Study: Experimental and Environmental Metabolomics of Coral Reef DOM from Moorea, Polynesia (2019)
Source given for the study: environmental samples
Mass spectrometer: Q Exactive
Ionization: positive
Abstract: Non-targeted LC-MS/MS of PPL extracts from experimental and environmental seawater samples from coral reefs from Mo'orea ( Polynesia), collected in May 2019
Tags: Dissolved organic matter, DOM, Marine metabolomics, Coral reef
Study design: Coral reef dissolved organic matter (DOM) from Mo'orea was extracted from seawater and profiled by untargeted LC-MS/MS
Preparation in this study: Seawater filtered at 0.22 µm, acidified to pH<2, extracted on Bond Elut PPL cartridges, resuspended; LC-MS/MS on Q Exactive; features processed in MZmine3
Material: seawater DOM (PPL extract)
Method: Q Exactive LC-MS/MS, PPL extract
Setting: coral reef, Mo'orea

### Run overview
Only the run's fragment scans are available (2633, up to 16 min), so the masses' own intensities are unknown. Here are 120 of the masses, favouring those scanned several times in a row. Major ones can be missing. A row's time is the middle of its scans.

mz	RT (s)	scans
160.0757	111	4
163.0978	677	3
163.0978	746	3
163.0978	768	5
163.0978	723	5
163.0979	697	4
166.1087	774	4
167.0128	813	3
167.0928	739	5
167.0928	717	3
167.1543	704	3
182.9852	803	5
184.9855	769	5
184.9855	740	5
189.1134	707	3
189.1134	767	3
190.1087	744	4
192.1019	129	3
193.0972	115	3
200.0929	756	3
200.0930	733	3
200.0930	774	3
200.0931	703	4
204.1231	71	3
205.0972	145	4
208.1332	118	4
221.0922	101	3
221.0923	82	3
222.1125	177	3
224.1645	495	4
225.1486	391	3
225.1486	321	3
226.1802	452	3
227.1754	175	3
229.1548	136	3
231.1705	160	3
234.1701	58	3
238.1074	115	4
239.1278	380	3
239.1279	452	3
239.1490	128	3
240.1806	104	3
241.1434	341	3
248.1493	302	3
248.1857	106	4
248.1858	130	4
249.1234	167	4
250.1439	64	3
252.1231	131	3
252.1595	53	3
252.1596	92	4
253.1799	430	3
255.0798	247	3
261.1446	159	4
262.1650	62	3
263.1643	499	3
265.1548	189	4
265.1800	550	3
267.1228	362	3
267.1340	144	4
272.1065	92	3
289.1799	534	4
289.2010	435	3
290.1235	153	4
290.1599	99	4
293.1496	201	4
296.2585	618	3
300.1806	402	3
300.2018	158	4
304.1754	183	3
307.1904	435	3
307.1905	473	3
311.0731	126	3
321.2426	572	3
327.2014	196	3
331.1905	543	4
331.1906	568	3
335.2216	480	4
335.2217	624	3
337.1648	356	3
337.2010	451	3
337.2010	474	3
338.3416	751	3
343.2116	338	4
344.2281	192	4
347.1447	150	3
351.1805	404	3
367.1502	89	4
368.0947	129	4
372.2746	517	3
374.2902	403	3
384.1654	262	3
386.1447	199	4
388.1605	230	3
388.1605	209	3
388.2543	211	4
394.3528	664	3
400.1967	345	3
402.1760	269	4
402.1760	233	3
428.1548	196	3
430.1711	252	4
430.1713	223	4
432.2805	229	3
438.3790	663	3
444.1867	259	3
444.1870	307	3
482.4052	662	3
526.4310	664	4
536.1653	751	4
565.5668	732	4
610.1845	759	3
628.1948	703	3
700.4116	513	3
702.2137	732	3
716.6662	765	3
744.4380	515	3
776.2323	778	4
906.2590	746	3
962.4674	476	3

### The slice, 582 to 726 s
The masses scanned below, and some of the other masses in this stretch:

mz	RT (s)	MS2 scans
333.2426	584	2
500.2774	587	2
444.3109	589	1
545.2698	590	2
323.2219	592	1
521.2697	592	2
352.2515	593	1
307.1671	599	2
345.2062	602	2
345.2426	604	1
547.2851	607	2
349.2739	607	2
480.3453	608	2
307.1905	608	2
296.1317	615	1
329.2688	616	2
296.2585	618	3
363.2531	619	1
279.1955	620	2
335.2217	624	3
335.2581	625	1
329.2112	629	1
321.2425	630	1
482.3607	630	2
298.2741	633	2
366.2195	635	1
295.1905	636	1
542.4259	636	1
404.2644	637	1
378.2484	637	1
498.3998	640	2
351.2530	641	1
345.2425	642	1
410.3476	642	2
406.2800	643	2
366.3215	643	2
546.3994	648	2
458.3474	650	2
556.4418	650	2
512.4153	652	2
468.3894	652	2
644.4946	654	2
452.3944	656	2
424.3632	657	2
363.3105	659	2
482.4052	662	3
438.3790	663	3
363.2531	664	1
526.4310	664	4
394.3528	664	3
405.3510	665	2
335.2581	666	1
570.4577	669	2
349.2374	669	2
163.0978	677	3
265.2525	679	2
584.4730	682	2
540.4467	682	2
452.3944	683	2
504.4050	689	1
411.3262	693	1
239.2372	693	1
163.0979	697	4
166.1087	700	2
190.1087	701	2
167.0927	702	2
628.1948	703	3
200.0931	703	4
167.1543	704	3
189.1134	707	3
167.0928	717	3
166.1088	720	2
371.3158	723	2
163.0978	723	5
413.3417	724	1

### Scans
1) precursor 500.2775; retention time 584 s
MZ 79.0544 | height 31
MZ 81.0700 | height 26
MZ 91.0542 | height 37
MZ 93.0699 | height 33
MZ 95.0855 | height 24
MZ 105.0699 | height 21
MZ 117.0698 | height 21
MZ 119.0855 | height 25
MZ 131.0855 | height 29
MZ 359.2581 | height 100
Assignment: Lipid: LPE 20:5 (C25H42NO7P, [M+H]+).
Fragment ions: m/z 79.0544 C6H7+ | m/z 81.0700 C6H9+ | m/z 91.0542 C7H7+ | m/z 93.0699 C7H9+ | m/z 95.0855 C7H11+ | m/z 105.0699 C8H9+ | m/z 117.0698 C9H9+ | m/z 119.0855 C9H11+ | m/z 131.0855 C10H11+ | m/z 359.2581 C23H35O3+

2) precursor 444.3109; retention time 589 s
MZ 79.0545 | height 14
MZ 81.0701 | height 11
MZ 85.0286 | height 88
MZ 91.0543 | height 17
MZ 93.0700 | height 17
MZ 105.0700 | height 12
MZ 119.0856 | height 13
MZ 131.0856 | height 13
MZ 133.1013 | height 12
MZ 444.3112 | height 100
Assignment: Composition C27H42NO4+; not identified further.
Fragment ions: m/z 79.0545 C6H7+ | m/z 81.0701 C6H9+ | m/z 85.0286 C4H5O2+ | m/z 91.0543 C7H7+ | m/z 93.0700 C7H9+ | m/z 105.0700 C8H9+ | m/z 119.0856 C9H11+ | m/z 131.0856 C10H11+ | m/z 133.1013 C10H13+ | m/z 444.3112 precursor

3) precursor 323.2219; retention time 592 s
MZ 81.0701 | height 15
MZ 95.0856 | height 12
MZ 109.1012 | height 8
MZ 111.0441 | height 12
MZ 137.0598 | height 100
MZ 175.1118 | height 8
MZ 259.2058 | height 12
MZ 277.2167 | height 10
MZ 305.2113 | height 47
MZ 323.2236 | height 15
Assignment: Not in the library, but it fragments like 6-Oxocativic acid (CC1=CC(=O)C2C(C)(C)CCCC2(C)C1CCC(C)CC(=O)O) offset by +1.9793 = +O -CH2. (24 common, 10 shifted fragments) That gives C19H30O4 ([M+H]+). The formula is firmer than the structure.
Fragment ions: m/z 81.0701 C6H9+ | m/z 95.0856 C7H11+ | m/z 109.1012 C8H13+ | m/z 111.0441 C6H7O2+ | m/z 137.0598 C8H9O2+ | m/z 175.1118 C12H15O+ | m/z 259.2058 C18H27O+ | m/z 277.2167 C18H29O2+ | m/z 305.2113 C19H29O3+ | m/z 323.2236 precursor

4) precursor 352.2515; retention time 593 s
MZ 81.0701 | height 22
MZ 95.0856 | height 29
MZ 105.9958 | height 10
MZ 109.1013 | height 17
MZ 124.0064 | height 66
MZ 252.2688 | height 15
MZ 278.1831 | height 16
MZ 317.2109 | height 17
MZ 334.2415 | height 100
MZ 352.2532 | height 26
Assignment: Ion C17H38NO4S+, likely [M+H]+ of C17H37NO4S; structure open.
Fragment ions: m/z 81.0701 C6H9+ | m/z 95.0856 C7H11+ | m/z 105.9958 C2H4NO2S+ | m/z 109.1013 C8H13+ | m/z 124.0064 C2H6NO3S+ | m/z 252.2688 C17H34N+ | m/z 334.2415 C17H36NO3S+ | m/z 352.2532 precursor

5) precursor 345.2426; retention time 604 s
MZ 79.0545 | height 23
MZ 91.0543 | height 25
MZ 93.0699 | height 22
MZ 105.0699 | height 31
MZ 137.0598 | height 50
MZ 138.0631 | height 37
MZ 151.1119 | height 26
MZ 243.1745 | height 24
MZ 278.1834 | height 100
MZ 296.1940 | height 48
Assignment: Tentative composition C22H33O3+.
Fragment ions: m/z 79.0545 C6H7+ | m/z 91.0543 C7H7+ | m/z 93.0699 C7H9+ | m/z 105.0699 C8H9+ | m/z 137.0598 C8H9O2+ | m/z 151.1119 C10H15O+ | m/z 243.1745 C17H23O+
Possible structures for C22H32O3 [M+H]+ (probability): Metenolone acetate, CC(=O)OC1CCC2C3CCC4CC(=O)C=C(C)C4(C)C3CCC12C 24% | Stenbolone acetate, CC(=O)OC1CCC2C3CCC4CC(=O)C(C)=CC4(C)C3CCC12C 3% | not listed 73%

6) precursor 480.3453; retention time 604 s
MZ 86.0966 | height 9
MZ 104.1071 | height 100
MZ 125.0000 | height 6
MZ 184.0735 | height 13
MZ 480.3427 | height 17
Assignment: Composition C24H51NO6P+; not identified further. Class: Glycerophospholipids.
Fragment ions: m/z 86.0966 C5H12N+ | m/z 104.1071 C5H14NO+ | m/z 125.0000 C2H6O4P+ | m/z 184.0735 C5H15NO4P+ | m/z 480.3427 precursor

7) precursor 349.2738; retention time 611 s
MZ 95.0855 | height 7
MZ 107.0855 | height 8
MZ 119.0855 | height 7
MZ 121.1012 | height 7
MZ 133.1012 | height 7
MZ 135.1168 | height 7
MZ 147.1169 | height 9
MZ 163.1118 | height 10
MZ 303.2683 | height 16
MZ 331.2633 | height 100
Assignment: Composition C22H37O3+; not identified further.
Fragment ions: m/z 95.0855 C7H11+ | m/z 107.0855 C8H11+ | m/z 119.0855 C9H11+ | m/z 121.1012 C9H13+ | m/z 133.1012 C10H13+ | m/z 135.1168 C10H15+ | m/z 147.1169 C11H15+ | m/z 163.1118 C11H15O+ | m/z 303.2683 C21H35O+ | m/z 331.2633 C22H35O2+
Possible structures for C22H36O3 [M+H]+ (probability): CC=Cc1oc(CCCCCCCCCCCCC(=O)O)c(C)c1C (in silico) 6% | CCCC=Cc1oc(CCCCCCCCCCC(=O)O)c(C)c1C 6% | not listed 88%

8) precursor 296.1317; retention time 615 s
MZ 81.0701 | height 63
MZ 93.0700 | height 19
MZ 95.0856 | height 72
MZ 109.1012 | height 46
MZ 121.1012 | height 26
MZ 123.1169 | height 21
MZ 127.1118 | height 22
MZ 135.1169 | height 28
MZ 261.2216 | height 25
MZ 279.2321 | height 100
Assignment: Fragments with one fitting formula: 135.1169 C10H15+, 127.1118 C8H15O+, 123.1169 C9H15+, 121.1012 C9H13+, 109.1012 C8H13+, 95.0856 C7H11+, 93.0700 C7H9+, 81.0701 C6H9+. No formula scored well. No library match.

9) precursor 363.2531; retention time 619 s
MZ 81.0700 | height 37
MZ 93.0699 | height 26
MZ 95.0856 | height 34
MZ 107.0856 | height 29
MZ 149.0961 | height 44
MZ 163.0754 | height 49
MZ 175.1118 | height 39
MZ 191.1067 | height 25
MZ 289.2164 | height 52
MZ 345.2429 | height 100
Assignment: Ion C22H35O4+, likely [M+H]+ of C22H34O4; structure open.
Fragment ions: m/z 81.0700 C6H9+ | m/z 93.0699 C7H9+ | m/z 95.0856 C7H11+ | m/z 107.0856 C8H11+ | m/z 149.0961 C10H13O+ | m/z 163.0754 C10H11O2+ | m/z 175.1118 C12H15O+ | m/z 191.1067 C12H15O2+ | m/z 289.2164 C19H29O2+ | m/z 345.2429 C22H33O3+

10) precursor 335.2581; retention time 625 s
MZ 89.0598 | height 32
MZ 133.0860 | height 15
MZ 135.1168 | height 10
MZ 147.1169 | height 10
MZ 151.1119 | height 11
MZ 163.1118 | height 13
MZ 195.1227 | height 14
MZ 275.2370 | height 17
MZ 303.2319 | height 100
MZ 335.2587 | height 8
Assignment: Composition C21H35O3+; not identified further.
Fragment ions: m/z 135.1168 C10H15+ | m/z 147.1169 C11H15+ | m/z 151.1119 C10H15O+ | m/z 163.1118 C11H15O+ | m/z 275.2370 C19H31O+ | m/z 303.2319 C20H31O2+ | m/z 335.2587 precursor

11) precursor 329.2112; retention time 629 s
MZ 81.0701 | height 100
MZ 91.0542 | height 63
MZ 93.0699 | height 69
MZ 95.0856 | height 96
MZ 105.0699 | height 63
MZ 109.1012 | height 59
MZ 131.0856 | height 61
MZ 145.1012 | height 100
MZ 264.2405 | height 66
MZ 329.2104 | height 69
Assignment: Composition C21H29O3+; not identified further.
Fragment ions: m/z 81.0701 C6H9+ | m/z 91.0542 C7H7+ | m/z 93.0699 C7H9+ | m/z 95.0856 C7H11+ | m/z 105.0699 C8H9+ | m/z 109.1012 C8H13+ | m/z 131.0856 C10H11+ | m/z 145.1012 C11H13+ | m/z 329.2104 precursor

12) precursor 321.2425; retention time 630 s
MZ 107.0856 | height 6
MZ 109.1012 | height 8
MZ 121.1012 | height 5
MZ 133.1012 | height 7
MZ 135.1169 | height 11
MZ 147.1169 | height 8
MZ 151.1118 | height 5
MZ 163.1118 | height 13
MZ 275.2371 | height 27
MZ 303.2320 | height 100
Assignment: Tentatively 12,15-Epoxy-13,14-dimethyloctadeca-12,14,16-trienoic acid, CC=Cc1oc(CCCCCCCCCCC(=O)O)c(C)c1C or a related isomer (C20H32O3, [M+H]+).
Fragment ions: m/z 107.0856 C8H11+ | m/z 109.1012 C8H13+ | m/z 121.1012 C9H13+ | m/z 133.1012 C10H13+ | m/z 135.1169 C10H15+ | m/z 147.1169 C11H15+ | m/z 151.1118 C10H15O+ | m/z 163.1118 C11H15O+ | m/z 275.2371 C19H31O+ | m/z 303.2320 C20H31O2+

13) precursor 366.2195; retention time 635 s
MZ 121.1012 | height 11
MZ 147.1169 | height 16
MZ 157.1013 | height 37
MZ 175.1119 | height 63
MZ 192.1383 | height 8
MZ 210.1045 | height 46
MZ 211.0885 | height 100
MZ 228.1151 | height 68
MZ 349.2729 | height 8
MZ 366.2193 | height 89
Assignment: Fragments with one fitting formula: 157.1013 C12H13+, 147.1169 C11H15+, 121.1012 C9H13+. Ranked ion formulas (unconfirmed): C21H33ClNO2+ 0.25. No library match.

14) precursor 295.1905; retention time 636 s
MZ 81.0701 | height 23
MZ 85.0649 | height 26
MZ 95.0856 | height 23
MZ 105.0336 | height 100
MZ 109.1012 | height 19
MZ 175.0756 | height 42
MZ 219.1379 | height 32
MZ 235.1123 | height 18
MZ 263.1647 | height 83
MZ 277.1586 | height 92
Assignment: Ion C17H27O4+, likely [M+H]+ of C17H26O4; structure open.
Fragment ions: m/z 81.0701 C6H9+ | m/z 85.0649 C5H9O+ | m/z 95.0856 C7H11+ | m/z 105.0336 C7H5O+ | m/z 109.1012 C8H13+ | m/z 219.1379 C14H19O2+ | m/z 263.1647 C16H23O3+

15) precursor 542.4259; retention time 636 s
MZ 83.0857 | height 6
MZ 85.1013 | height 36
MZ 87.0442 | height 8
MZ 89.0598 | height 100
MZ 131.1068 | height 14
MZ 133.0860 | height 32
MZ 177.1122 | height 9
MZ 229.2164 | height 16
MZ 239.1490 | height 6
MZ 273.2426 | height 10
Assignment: Tentatively CCCCCCCCCCCOCCOCCOCCOCCOCCOCCOCCOCCO or a related isomer (C27H56O9, [M+NH4]+). Class: Organooxygen compounds.
Fragment ions: m/z 83.0857 C6H11+ | m/z 85.1013 C6H13+ | m/z 87.0442 C4H7O2+ | m/z 89.0598 C4H9O2+ | m/z 131.1068 C7H15O2+ | m/z 133.0860 C6H13O3+ | m/z 177.1122 C8H17O4+ | m/z 229.2164 C14H29O2+ | m/z 239.1490 C10H23O6+ | m/z 273.2426 C16H33O3+

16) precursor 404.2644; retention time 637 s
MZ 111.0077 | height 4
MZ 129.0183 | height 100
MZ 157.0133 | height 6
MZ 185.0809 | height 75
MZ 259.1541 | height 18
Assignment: Ion C20H38NO7+, likely [M+NH4]+ of C20H34O7; structure open. Class: Carboxylic acids and derivatives.
Fragment ions: m/z 111.0077 C5H3O3+ | m/z 129.0183 C5H5O4+ | m/z 157.0133 C6H5O5+ | m/z 185.0809 C9H13O4+ | m/z 259.1541 C13H23O5+

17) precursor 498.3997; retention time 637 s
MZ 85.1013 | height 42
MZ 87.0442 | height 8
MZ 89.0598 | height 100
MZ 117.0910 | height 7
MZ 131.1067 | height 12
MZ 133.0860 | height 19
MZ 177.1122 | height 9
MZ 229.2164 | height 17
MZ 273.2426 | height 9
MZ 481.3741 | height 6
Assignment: Tentatively CCCCCCCCCCCOCCOCCOCCOCCOCCOCCOCCO or a related isomer (C25H52O8, [M+NH4]+). Class: Organooxygen compounds.
Fragment ions: m/z 85.1013 C6H13+ | m/z 87.0442 C4H7O2+ | m/z 89.0598 C4H9O2+ | m/z 117.0910 C6H13O2+ | m/z 131.1067 C7H15O2+ | m/z 133.0860 C6H13O3+ | m/z 177.1122 C8H17O4+ | m/z 229.2164 C14H29O2+ | m/z 273.2426 C16H33O3+ | m/z 481.3741 C25H53O8+

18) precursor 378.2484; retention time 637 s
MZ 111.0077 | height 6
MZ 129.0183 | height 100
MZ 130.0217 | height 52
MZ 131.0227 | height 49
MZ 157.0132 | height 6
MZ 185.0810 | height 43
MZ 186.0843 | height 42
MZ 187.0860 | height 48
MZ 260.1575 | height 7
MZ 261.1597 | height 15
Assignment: Tentatively Tributyl citrate, CCCCOC(=O)CC(O)(CC(=O)OCCCC)C(=O)OCCCC or a related isomer (C18H32O7, [M+NH4]+).

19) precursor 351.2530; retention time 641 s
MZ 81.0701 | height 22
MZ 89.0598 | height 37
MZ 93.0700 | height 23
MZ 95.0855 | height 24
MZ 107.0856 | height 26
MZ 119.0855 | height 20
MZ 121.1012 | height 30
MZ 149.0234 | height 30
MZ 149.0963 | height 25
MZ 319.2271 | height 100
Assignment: Ion C21H35O4+, likely [M+H]+ of C21H34O4; structure open.
Fragment ions: m/z 81.0701 C6H9+ | m/z 93.0700 C7H9+ | m/z 95.0855 C7H11+ | m/z 107.0856 C8H11+ | m/z 119.0855 C9H11+ | m/z 121.1012 C9H13+ | m/z 149.0234 C8H5O3+ | m/z 149.0963 C10H13O+ | m/z 319.2271 C20H31O3+

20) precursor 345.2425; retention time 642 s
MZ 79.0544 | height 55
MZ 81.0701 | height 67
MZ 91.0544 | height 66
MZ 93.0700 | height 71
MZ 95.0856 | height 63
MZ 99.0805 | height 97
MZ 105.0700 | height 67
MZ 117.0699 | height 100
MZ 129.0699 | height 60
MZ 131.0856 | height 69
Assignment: Composition C22H33O3+; not identified further.
Fragment ions: m/z 79.0544 C6H7+ | m/z 81.0701 C6H9+ | m/z 91.0544 C7H7+ | m/z 93.0700 C7H9+ | m/z 95.0856 C7H11+ | m/z 99.0805 C6H11O+ | m/z 105.0700 C8H9+ | m/z 117.0699 C9H9+ | m/z 129.0699 C10H9+ | m/z 131.0856 C10H11+

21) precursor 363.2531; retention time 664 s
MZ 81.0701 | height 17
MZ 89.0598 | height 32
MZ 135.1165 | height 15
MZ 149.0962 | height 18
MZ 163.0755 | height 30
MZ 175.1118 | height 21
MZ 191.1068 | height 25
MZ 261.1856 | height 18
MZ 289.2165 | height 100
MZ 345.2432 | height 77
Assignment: Composition C22H35O4+; not identified further.
Fragment ions: m/z 81.0701 C6H9+ | m/z 135.1165 C10H15+ | m/z 149.0962 C10H13O+ | m/z 163.0755 C10H11O2+ | m/z 175.1118 C12H15O+ | m/z 191.1068 C12H15O2+ | m/z 261.1856 C17H25O2+ | m/z 289.2165 C19H29O2+ | m/z 345.2432 C22H33O3+

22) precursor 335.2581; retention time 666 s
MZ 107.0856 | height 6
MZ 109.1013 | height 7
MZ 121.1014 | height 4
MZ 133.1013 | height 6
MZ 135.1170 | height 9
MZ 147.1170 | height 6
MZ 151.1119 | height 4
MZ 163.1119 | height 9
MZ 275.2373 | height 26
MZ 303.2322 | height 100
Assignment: Level 3: related to the [M+H]+ ion of a known compound, C=C1CCC2C(C)(C)CCCC2(C)C1CCC(=CC(=O)OC)COC(C)=O, with -C2H2O (-42.0106 Da). (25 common, 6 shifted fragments) Likely C21H34O3, observed as [M+H]+. The formula is firmer than the structure.
Fragment ions: m/z 107.0856 C8H11+ | m/z 109.1013 C8H13+ | m/z 121.1014 C9H13+ | m/z 133.1013 C10H13+ | m/z 135.1170 C10H15+ | m/z 147.1170 C11H15+ | m/z 151.1119 C10H15O+ | m/z 275.2373 C19H31O+ | m/z 303.2322 C20H31O2+

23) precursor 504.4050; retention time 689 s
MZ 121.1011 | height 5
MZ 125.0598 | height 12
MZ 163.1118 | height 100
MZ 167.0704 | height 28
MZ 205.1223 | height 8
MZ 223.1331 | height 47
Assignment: Composition C31H54NO4+; not identified further.
Fragment ions: m/z 121.1011 C9H13+ | m/z 125.0598 C7H9O2+ | m/z 163.1118 C11H15O+ | m/z 167.0704 C9H11O3+ | m/z 205.1223 C13H17O2+ | m/z 223.1331 C13H19O3+

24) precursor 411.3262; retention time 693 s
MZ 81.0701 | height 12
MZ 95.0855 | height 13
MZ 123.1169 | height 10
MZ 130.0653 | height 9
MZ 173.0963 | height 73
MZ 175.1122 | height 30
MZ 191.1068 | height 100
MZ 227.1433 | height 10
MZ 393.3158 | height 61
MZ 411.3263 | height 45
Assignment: Composition C28H43O2+; not identified further. Class: Steroids and steroid derivatives.
Fragment ions: m/z 81.0701 C6H9+ | m/z 95.0855 C7H11+ | m/z 123.1169 C9H15+ | m/z 173.0963 C12H13O+ | m/z 175.1122 C12H15O+ | m/z 191.1068 C12H15O2+ | m/z 227.1433 C16H19O+ | m/z 393.3158 C28H41O+ | m/z 411.3263 precursor

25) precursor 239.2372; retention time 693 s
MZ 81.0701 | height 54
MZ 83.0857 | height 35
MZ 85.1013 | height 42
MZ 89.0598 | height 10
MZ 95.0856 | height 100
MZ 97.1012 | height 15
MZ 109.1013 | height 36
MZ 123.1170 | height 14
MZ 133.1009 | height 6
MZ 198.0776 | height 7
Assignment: Composition C16H31O+; not identified further. Class: Fatty Acyls.
Fragment ions: m/z 81.0701 C6H9+ | m/z 83.0857 C6H11+ | m/z 85.1013 C6H13+ | m/z 95.0856 C7H11+ | m/z 97.1012 C7H13+ | m/z 109.1013 C8H13+ | m/z 123.1170 C9H15+

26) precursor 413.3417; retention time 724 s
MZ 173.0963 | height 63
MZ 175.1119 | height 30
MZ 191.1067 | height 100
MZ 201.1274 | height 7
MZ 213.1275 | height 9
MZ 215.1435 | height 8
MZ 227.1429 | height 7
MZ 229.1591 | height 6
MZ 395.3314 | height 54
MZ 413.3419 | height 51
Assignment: Ion C28H45O2+, likely [M+H]+ of C28H44O2; structure open. Class: Steroids and steroid derivatives.
Fragment ions: m/z 173.0963 C12H13O+ | m/z 175.1119 C12H15O+ | m/z 191.1067 C12H15O2+ | m/z 201.1274 C14H17O+ | m/z 213.1275 C15H17O+ | m/z 215.1435 C15H19O+ | m/z 227.1429 C16H19O+ | m/z 229.1591 C16H21O+ | m/z 395.3314 C28H43O+ | m/z 413.3419 precursor
Possible structures for C28H44O2 [M+H]+ (probability): CC(C)C(C)CCC(C)C1CCC2C3=C(CCC21C)C1(C)CCC(O)CC1=CC3=O (in silico) 20% | not listed 80%

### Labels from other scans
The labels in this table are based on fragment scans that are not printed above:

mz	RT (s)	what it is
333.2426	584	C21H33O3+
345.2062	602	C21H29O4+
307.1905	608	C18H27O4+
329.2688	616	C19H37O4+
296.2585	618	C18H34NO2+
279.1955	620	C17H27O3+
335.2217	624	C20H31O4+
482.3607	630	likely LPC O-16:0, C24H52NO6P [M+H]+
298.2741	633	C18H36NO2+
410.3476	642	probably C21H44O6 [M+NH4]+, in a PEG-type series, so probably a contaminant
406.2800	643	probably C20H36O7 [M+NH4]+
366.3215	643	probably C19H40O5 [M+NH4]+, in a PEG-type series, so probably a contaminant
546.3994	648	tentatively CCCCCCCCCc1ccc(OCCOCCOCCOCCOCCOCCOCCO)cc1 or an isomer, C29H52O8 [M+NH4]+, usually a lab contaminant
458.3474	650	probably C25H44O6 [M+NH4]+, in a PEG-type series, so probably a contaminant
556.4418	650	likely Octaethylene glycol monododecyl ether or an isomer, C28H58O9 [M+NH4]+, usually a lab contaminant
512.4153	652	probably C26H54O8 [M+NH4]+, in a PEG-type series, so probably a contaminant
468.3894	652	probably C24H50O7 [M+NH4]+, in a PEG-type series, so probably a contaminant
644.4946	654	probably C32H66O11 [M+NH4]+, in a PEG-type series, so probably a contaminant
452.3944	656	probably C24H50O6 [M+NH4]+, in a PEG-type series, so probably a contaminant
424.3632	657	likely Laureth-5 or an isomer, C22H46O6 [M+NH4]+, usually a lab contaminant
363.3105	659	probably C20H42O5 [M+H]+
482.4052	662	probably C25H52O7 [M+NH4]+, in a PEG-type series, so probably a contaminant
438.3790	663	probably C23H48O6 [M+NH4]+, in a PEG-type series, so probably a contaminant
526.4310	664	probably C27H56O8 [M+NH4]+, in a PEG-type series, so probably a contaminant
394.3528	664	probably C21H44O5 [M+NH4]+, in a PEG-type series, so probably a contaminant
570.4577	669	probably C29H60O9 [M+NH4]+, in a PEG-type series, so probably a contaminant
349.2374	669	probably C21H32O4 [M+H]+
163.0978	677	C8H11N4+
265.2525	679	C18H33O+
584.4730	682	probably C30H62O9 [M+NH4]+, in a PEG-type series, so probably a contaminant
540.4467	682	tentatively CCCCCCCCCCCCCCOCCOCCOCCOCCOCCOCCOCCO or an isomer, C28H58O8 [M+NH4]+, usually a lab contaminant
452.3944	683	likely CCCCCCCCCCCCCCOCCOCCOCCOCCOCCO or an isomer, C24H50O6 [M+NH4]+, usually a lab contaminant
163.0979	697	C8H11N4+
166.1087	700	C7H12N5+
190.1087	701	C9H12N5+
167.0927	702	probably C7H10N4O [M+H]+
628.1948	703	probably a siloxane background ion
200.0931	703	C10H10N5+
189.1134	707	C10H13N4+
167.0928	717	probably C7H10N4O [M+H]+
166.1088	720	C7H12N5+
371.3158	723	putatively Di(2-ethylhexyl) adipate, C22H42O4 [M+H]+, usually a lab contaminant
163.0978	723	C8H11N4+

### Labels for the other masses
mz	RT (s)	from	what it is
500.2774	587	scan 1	LPE 20:5, C25H42NO7P [M+H]+
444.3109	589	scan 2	C27H42NO4+
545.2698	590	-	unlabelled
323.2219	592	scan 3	probably C19H30O4 [M+H]+
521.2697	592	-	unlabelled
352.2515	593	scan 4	probably C17H37NO4S [M+H]+
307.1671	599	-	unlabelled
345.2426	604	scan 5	tentatively C22H33O3+
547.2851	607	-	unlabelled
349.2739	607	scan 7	C22H37O3+
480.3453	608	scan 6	C24H51NO6P+
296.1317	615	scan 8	unlabelled
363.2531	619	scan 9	probably C22H34O4 [M+H]+
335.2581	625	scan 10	C21H35O3+
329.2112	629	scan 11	C21H29O3+
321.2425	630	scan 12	tentatively 12,15-Epoxy-13,14-dimethyloctadeca-12,14,16-trienoic acid or an isomer, C20H32O3 [M+H]+
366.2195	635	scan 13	unlabelled
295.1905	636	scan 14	probably C17H26O4 [M+H]+
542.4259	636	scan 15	tentatively CCCCCCCCCCCOCCOCCOCCOCCOCCOCCOCCOCCO or an isomer, C27H56O9 [M+NH4]+, usually a lab contaminant
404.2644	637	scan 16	probably C20H34O7 [M+NH4]+
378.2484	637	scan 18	tentatively Tributyl citrate or an isomer, C18H32O7 [M+NH4]+, usually a lab contaminant
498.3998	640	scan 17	tentatively CCCCCCCCCCCOCCOCCOCCOCCOCCOCCOCCO or an isomer, C25H52O8 [M+NH4]+, usually a lab contaminant
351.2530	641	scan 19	probably C21H34O4 [M+H]+
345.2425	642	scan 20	C22H33O3+
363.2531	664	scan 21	C22H35O4+
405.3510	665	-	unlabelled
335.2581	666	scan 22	probably C21H34O3 [M+H]+
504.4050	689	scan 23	C31H54NO4+
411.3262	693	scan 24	C28H43O2+
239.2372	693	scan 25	C16H31O+
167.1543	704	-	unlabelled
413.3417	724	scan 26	probably C28H44O2 [M+H]+